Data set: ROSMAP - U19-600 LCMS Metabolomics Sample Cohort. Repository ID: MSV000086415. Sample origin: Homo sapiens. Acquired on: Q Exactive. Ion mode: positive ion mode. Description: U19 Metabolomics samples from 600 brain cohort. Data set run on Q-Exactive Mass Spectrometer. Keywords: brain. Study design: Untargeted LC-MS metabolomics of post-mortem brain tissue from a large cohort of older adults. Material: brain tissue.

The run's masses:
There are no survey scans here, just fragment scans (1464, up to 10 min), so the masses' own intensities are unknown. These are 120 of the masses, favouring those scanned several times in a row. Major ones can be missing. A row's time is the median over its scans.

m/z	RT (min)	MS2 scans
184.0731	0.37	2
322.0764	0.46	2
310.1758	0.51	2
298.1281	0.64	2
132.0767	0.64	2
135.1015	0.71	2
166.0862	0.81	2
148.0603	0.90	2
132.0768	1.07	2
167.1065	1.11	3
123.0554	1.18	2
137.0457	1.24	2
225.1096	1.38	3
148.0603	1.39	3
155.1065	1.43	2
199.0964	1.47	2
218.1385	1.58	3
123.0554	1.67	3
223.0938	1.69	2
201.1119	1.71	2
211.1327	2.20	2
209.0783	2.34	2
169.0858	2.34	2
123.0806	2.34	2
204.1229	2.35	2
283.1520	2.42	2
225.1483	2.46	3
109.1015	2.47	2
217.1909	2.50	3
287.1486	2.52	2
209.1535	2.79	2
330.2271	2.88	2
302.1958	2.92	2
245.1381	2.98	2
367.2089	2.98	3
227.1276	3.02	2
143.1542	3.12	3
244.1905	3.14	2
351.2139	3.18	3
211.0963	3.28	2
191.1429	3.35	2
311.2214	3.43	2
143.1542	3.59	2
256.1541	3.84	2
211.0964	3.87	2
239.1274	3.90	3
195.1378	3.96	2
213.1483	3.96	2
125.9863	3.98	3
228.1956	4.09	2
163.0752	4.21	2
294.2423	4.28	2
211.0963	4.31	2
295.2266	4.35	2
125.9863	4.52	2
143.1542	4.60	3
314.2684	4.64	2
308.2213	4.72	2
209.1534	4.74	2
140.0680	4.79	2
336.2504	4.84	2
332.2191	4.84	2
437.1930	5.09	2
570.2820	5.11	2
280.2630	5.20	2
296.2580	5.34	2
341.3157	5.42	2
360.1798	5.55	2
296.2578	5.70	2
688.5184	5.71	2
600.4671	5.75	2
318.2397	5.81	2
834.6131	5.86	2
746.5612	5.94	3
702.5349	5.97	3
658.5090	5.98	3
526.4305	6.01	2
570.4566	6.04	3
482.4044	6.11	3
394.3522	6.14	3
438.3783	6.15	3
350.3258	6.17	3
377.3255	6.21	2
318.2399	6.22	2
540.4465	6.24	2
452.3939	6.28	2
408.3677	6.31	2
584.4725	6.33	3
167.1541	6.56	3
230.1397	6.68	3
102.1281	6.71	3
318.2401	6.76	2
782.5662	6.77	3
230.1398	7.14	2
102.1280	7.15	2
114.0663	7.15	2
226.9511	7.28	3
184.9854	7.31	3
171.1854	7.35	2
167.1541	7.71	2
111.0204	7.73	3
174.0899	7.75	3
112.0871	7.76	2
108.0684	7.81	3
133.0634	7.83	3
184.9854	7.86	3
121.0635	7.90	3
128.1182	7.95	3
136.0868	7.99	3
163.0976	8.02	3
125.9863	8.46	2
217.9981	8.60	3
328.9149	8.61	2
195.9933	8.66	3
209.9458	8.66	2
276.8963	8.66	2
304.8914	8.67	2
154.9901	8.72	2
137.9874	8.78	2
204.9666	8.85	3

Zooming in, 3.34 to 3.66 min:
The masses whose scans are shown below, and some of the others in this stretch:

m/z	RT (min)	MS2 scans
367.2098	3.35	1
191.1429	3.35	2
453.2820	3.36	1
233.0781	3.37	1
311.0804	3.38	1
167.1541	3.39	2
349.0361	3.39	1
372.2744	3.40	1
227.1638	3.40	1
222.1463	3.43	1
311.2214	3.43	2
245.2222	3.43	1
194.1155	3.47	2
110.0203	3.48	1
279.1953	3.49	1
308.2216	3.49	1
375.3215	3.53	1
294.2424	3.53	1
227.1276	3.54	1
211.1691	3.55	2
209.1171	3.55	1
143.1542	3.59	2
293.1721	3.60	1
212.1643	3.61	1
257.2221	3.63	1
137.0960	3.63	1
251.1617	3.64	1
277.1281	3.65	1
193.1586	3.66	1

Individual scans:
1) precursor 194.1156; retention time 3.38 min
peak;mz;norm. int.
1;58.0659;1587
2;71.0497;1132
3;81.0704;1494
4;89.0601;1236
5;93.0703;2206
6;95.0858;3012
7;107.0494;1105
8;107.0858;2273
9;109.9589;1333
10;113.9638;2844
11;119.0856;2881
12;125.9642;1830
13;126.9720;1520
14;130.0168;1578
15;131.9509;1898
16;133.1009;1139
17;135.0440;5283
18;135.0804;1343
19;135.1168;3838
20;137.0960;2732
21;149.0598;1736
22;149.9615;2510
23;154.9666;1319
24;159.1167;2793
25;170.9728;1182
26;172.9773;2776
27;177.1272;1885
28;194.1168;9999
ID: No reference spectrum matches. No formula scored well. By mass alone: 137.0960 C9H13O+, 135.1168 C10H15+, 135.0804 C9H11O+, 95.0858 C7H11+, 89.0601 C4H9O2+, 81.0704 C6H9+.

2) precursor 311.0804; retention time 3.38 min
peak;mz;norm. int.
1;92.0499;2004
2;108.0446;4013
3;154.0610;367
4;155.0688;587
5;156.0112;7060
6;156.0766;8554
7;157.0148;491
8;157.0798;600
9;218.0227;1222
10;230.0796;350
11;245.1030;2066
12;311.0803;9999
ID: Sulfadimethoxine, C12H14N4O4S, [M+H]+, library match (level 2). SMILES COc1cc(NS(=O)(=O)c2ccc(N)cc2)nc(OC)n1 Alternative with the same formula: Sulfadoxine (COc1ncnc(NS(=O)(=O)c2ccc(N)cc2)c1OC).
Fragment ions:
92.0499 = C6H6N+
108.0446 = C6H6NO+
154.0610 = C6H8N3O2+
156.0112 = C6H6NO2S+
156.0766 = C6H10N3O2+
218.0227 = C6H8N3O4S+ (C6H7N lost)
245.1030 = C12H13N4O2+ (H2O2S lost)
311.0803 = C12H15N4O4S+ precursor

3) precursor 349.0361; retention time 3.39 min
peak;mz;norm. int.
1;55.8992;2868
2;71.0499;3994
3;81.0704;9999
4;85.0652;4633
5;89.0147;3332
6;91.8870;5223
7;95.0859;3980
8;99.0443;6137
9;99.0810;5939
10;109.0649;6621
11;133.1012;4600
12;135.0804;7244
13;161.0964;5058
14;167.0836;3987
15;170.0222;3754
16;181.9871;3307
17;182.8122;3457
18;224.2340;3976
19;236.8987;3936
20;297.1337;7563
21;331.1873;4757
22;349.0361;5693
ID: Appears at about the same time as scan 2, and the two masses fit one molecule, C12H14N4O4S, as [M+H]+ there and [M+K]+ here. [M+K]+ of C12H14N4O4S, probably Sulfadimethoxine, COc1cc(NS(=O)(=O)c2ccc(N)cc2)nc(OC)n1. (p = 0.73). Likely class: Benzene and substituted derivatives. This ion alone may not settle the call.
Fragment ions:
71.0499 = C4H7O+
81.0704 = C6H9+
85.0652 = C5H9O+
95.0859 = C7H11+
99.0443 = C5H7O2+
99.0810 = C6H11O+
109.0649 = C7H9O+
133.1012 = C10H13+
135.0804 = C9H11O+
170.0222 = C5H9KNO3+
349.0361 = C12H14KN4O4S+ precursor

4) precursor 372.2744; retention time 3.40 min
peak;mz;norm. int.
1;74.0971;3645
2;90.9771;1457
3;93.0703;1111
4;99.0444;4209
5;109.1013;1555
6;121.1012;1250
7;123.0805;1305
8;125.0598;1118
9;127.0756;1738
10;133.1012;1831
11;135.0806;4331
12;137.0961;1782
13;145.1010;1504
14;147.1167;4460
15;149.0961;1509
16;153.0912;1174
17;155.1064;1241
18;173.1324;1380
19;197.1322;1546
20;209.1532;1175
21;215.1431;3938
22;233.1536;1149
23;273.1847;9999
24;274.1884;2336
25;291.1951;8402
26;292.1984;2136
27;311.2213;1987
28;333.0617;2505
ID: Best ion formula, uncertain: C20H38NO5+. (p = 0.85).
Fragment ions:
93.0703 = C7H9+
99.0444 = C5H7O2+
109.1013 = C8H13+
121.1012 = C9H13+
123.0805 = C8H11O+
125.0598 = C7H9O2+
127.0756 = C7H11O2+
133.1012 = C10H13+
135.0806 = C9H11O+
137.0961 = C9H13O+
145.1010 = C11H13+
147.1167 = C11H15+
149.0961 = C10H13O+
153.0912 = C9H13O2+
155.1064 = C9H15O2+
173.1324 = C13H17+
197.1322 = C15H17+
209.1532 = C13H21O2+
273.1847 = C18H25O2+
291.1951 = C18H27O3+
311.2213 = C18H31O4+ (C2H7NO lost)

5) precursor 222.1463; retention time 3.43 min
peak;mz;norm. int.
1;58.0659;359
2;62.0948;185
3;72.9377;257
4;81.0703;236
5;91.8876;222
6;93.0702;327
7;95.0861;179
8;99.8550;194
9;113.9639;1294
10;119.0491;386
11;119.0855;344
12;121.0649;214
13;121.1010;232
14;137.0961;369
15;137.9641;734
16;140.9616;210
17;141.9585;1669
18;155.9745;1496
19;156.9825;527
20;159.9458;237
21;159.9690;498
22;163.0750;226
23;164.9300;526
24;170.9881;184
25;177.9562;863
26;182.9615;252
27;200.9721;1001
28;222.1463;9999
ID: Ion formula C11H21NNaO2+; adduct and structure open. This ion alone may not settle the call.

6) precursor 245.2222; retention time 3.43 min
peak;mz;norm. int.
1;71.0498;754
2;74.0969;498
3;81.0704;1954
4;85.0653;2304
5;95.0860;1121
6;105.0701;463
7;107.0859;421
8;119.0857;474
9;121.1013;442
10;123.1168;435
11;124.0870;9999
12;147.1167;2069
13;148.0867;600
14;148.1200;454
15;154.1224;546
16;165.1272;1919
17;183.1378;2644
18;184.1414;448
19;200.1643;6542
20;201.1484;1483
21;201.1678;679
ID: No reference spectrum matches. No formula scored well. Neutral losses: C2H7N to 200.1643. By mass alone: 85.0653 C5H9O+.

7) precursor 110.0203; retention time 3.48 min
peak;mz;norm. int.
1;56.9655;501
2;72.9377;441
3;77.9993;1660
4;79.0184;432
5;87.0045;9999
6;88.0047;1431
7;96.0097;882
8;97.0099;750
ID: Likely inorganic or metal-containing ion. A better scan would help confirm this. (p = 0.89)

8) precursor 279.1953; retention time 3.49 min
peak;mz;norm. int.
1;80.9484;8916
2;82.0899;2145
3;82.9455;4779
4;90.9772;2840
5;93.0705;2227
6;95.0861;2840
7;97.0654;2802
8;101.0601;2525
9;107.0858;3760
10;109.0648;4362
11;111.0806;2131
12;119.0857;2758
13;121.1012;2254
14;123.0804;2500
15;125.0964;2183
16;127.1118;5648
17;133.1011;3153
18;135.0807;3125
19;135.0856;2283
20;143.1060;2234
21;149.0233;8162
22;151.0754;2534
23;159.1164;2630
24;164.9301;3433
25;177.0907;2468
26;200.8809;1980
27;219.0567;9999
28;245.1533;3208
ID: Ion formula C17H27O3+; adduct and structure open. (p = 0.92).
Ranked candidates for C17H26O3 [M+H]+:
COC(=O)C1C2C3C(=O)CC1(C)C3(C)CCCC2(C)C: 0.14
C=C1CCC2C(C3C1CC(OC(C)=O)C3(C)O)C2(C)C: 0.14
none of these: 0.72
Fragment ions:
93.0705 = C7H9+
95.0861 = C7H11+
97.0654 = C6H9O+
101.0601 = C5H9O2+
107.0858 = C8H11+
109.0648 = C7H9O+
111.0806 = C7H11O+
119.0857 = C9H11+
121.1012 = C9H13+
123.0804 = C8H11O+
125.0964 = C8H13O+
127.1118 = C8H15O+
133.1011 = C10H13+
135.0807 = C9H11O+
143.1060 = C8H15O2+
151.0754 = C9H11O2+
159.1164 = C12H15+
177.0907 = C11H13O2+
245.1533 = C16H21O2+

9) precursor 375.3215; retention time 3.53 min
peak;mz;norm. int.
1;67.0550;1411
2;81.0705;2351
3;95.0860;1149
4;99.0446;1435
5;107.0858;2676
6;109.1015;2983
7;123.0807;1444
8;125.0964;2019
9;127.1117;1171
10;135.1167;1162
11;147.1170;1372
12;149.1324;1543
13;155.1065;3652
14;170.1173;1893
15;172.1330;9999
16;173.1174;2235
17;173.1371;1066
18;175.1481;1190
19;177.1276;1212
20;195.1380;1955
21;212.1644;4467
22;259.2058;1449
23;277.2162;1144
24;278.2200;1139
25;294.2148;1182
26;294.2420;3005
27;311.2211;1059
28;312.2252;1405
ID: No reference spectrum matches. Formula candidates: C20H43N2O4+ 0.34. By mass alone: 173.1174 C9H17O3+, 172.1330 C9H18NO2+, 155.1065 C9H15O2+, 149.1324 C11H17+, 147.1170 C11H15+, 135.1167 C10H15+, 127.1117 C8H15O+, 125.0964 C8H13O+, 123.0807 C8H11O+, 109.1015 C8H13+, 107.0858 C8H11+, 99.0446 C5H7O2+, 95.0860 C7H11+.

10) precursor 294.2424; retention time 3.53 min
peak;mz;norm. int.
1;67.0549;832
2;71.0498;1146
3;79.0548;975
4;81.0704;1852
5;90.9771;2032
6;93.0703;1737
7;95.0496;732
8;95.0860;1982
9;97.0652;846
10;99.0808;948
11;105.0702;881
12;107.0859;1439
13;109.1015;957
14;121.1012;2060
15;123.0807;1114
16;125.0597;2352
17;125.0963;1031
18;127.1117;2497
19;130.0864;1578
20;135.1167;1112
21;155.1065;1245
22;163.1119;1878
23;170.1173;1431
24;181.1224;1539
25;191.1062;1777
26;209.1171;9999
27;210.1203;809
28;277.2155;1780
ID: Likely formula C18H28O2 ([M+NH4]+, ion C18H32NO2+). (p = 0.71).
Fragment ions:
67.0549 = C5H7+
71.0498 = C4H7O+
79.0548 = C6H7+
81.0704 = C6H9+
93.0703 = C7H9+
95.0496 = C6H7O+
95.0860 = C7H11+
97.0652 = C6H9O+
99.0808 = C6H11O+
105.0702 = C8H9+
107.0859 = C8H11+
109.1015 = C8H13+
121.1012 = C9H13+
123.0807 = C8H11O+
125.0597 = C7H9O2+
125.0963 = C8H13O+
127.1117 = C8H15O+
135.1167 = C10H15+
155.1065 = C9H15O2+
163.1119 = C11H15O+
170.1173 = C9H16NO2+
181.1224 = C11H17O2+

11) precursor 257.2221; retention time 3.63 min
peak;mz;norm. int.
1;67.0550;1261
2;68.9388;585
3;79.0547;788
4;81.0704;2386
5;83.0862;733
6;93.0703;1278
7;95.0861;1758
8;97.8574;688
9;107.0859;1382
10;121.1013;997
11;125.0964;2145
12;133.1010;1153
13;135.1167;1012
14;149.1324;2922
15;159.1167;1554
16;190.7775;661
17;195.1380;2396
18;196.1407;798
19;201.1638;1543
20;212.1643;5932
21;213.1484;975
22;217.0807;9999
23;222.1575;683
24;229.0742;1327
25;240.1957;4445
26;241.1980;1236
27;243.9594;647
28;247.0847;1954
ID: Best ion formula, uncertain: C14H29N2O2+. This ion alone may not settle the call. (p = 0.78).
Fragment ions:
67.0550 = C5H7+
79.0547 = C6H7+
81.0704 = C6H9+
83.0862 = C6H11+
93.0703 = C7H9+
95.0861 = C7H11+
107.0859 = C8H11+
121.1013 = C9H13+
125.0964 = C8H13O+
133.1010 = C10H13+
135.1167 = C10H15+
149.1324 = C11H17+
212.1643 = C12H22NO2+ (C2H7N lost)
240.1957 = C14H26NO2+ (NH3 lost)

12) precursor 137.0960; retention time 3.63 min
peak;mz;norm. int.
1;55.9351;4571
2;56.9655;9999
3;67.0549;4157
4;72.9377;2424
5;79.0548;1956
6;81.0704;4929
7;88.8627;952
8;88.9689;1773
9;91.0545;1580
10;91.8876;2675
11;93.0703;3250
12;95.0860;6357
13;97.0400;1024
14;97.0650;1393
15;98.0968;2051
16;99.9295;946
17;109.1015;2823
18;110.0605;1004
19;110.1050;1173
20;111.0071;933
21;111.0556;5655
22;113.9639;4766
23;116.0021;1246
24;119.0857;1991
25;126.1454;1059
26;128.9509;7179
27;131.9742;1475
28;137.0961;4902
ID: Likely formula C9H12O ([M+H]+, ion C9H13O+).

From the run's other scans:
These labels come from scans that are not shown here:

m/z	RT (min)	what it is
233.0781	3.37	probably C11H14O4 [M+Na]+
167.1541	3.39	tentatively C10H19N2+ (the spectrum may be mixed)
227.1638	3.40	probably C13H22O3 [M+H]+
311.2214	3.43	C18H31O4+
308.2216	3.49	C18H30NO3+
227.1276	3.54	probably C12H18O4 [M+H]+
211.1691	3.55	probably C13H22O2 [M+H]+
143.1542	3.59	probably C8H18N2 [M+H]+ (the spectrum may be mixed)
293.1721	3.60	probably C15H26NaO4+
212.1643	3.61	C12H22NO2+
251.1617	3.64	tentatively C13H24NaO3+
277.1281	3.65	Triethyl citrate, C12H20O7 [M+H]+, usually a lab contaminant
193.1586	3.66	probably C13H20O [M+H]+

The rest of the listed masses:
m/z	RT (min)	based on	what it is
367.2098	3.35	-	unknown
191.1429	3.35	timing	probably [M+H-2H2O]+ of the molecule that gives 227.1638 (C13H22O3)
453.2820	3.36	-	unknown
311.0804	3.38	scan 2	putatively Sulfadimethoxine or an isomer, C12H14N4O4S [M+H]+, often an added standard
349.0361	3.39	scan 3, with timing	probably [M+K]+ of the molecule that gives 311.0804 (putatively Sulfadimethoxine or an isomer), often an added standard
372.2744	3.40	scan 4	tentatively C20H38NO5+
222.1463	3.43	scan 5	probably C11H21NNaO2+
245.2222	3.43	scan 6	unknown
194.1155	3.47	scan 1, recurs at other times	unknown (perhaps background, or a peak's tail)
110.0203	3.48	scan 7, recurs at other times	probably an inorganic or metal-containing ion (perhaps background, or a peak's tail)
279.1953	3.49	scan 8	C17H27O3+
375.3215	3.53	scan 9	unknown
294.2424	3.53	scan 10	probably C18H28O2 [M+NH4]+
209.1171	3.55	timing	probably [M+H-H2O]+ of the molecule that gives 227.1276 (C12H18O4)
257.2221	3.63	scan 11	tentatively C14H29N2O2+
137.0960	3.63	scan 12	probably C9H12O [M+H]+

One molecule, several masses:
- At 3.38 min, 2 masses probably come from one molecule, putatively Sulfadimethoxine or an isomer (C12H14N4O4S), often an added standard: 311.0804 [M+H]+ and 349.0361 [M+K]+.
- At 3.40 min, 2 masses probably come from one molecule, C13H22O3: 227.1638 [M+H]+ and 191.1429 [M+H-2H2O]+.
- At 3.54 min, 2 masses probably come from one molecule, C12H18O4: 227.1276 [M+H]+ and 209.1171 [M+H-H2O]+.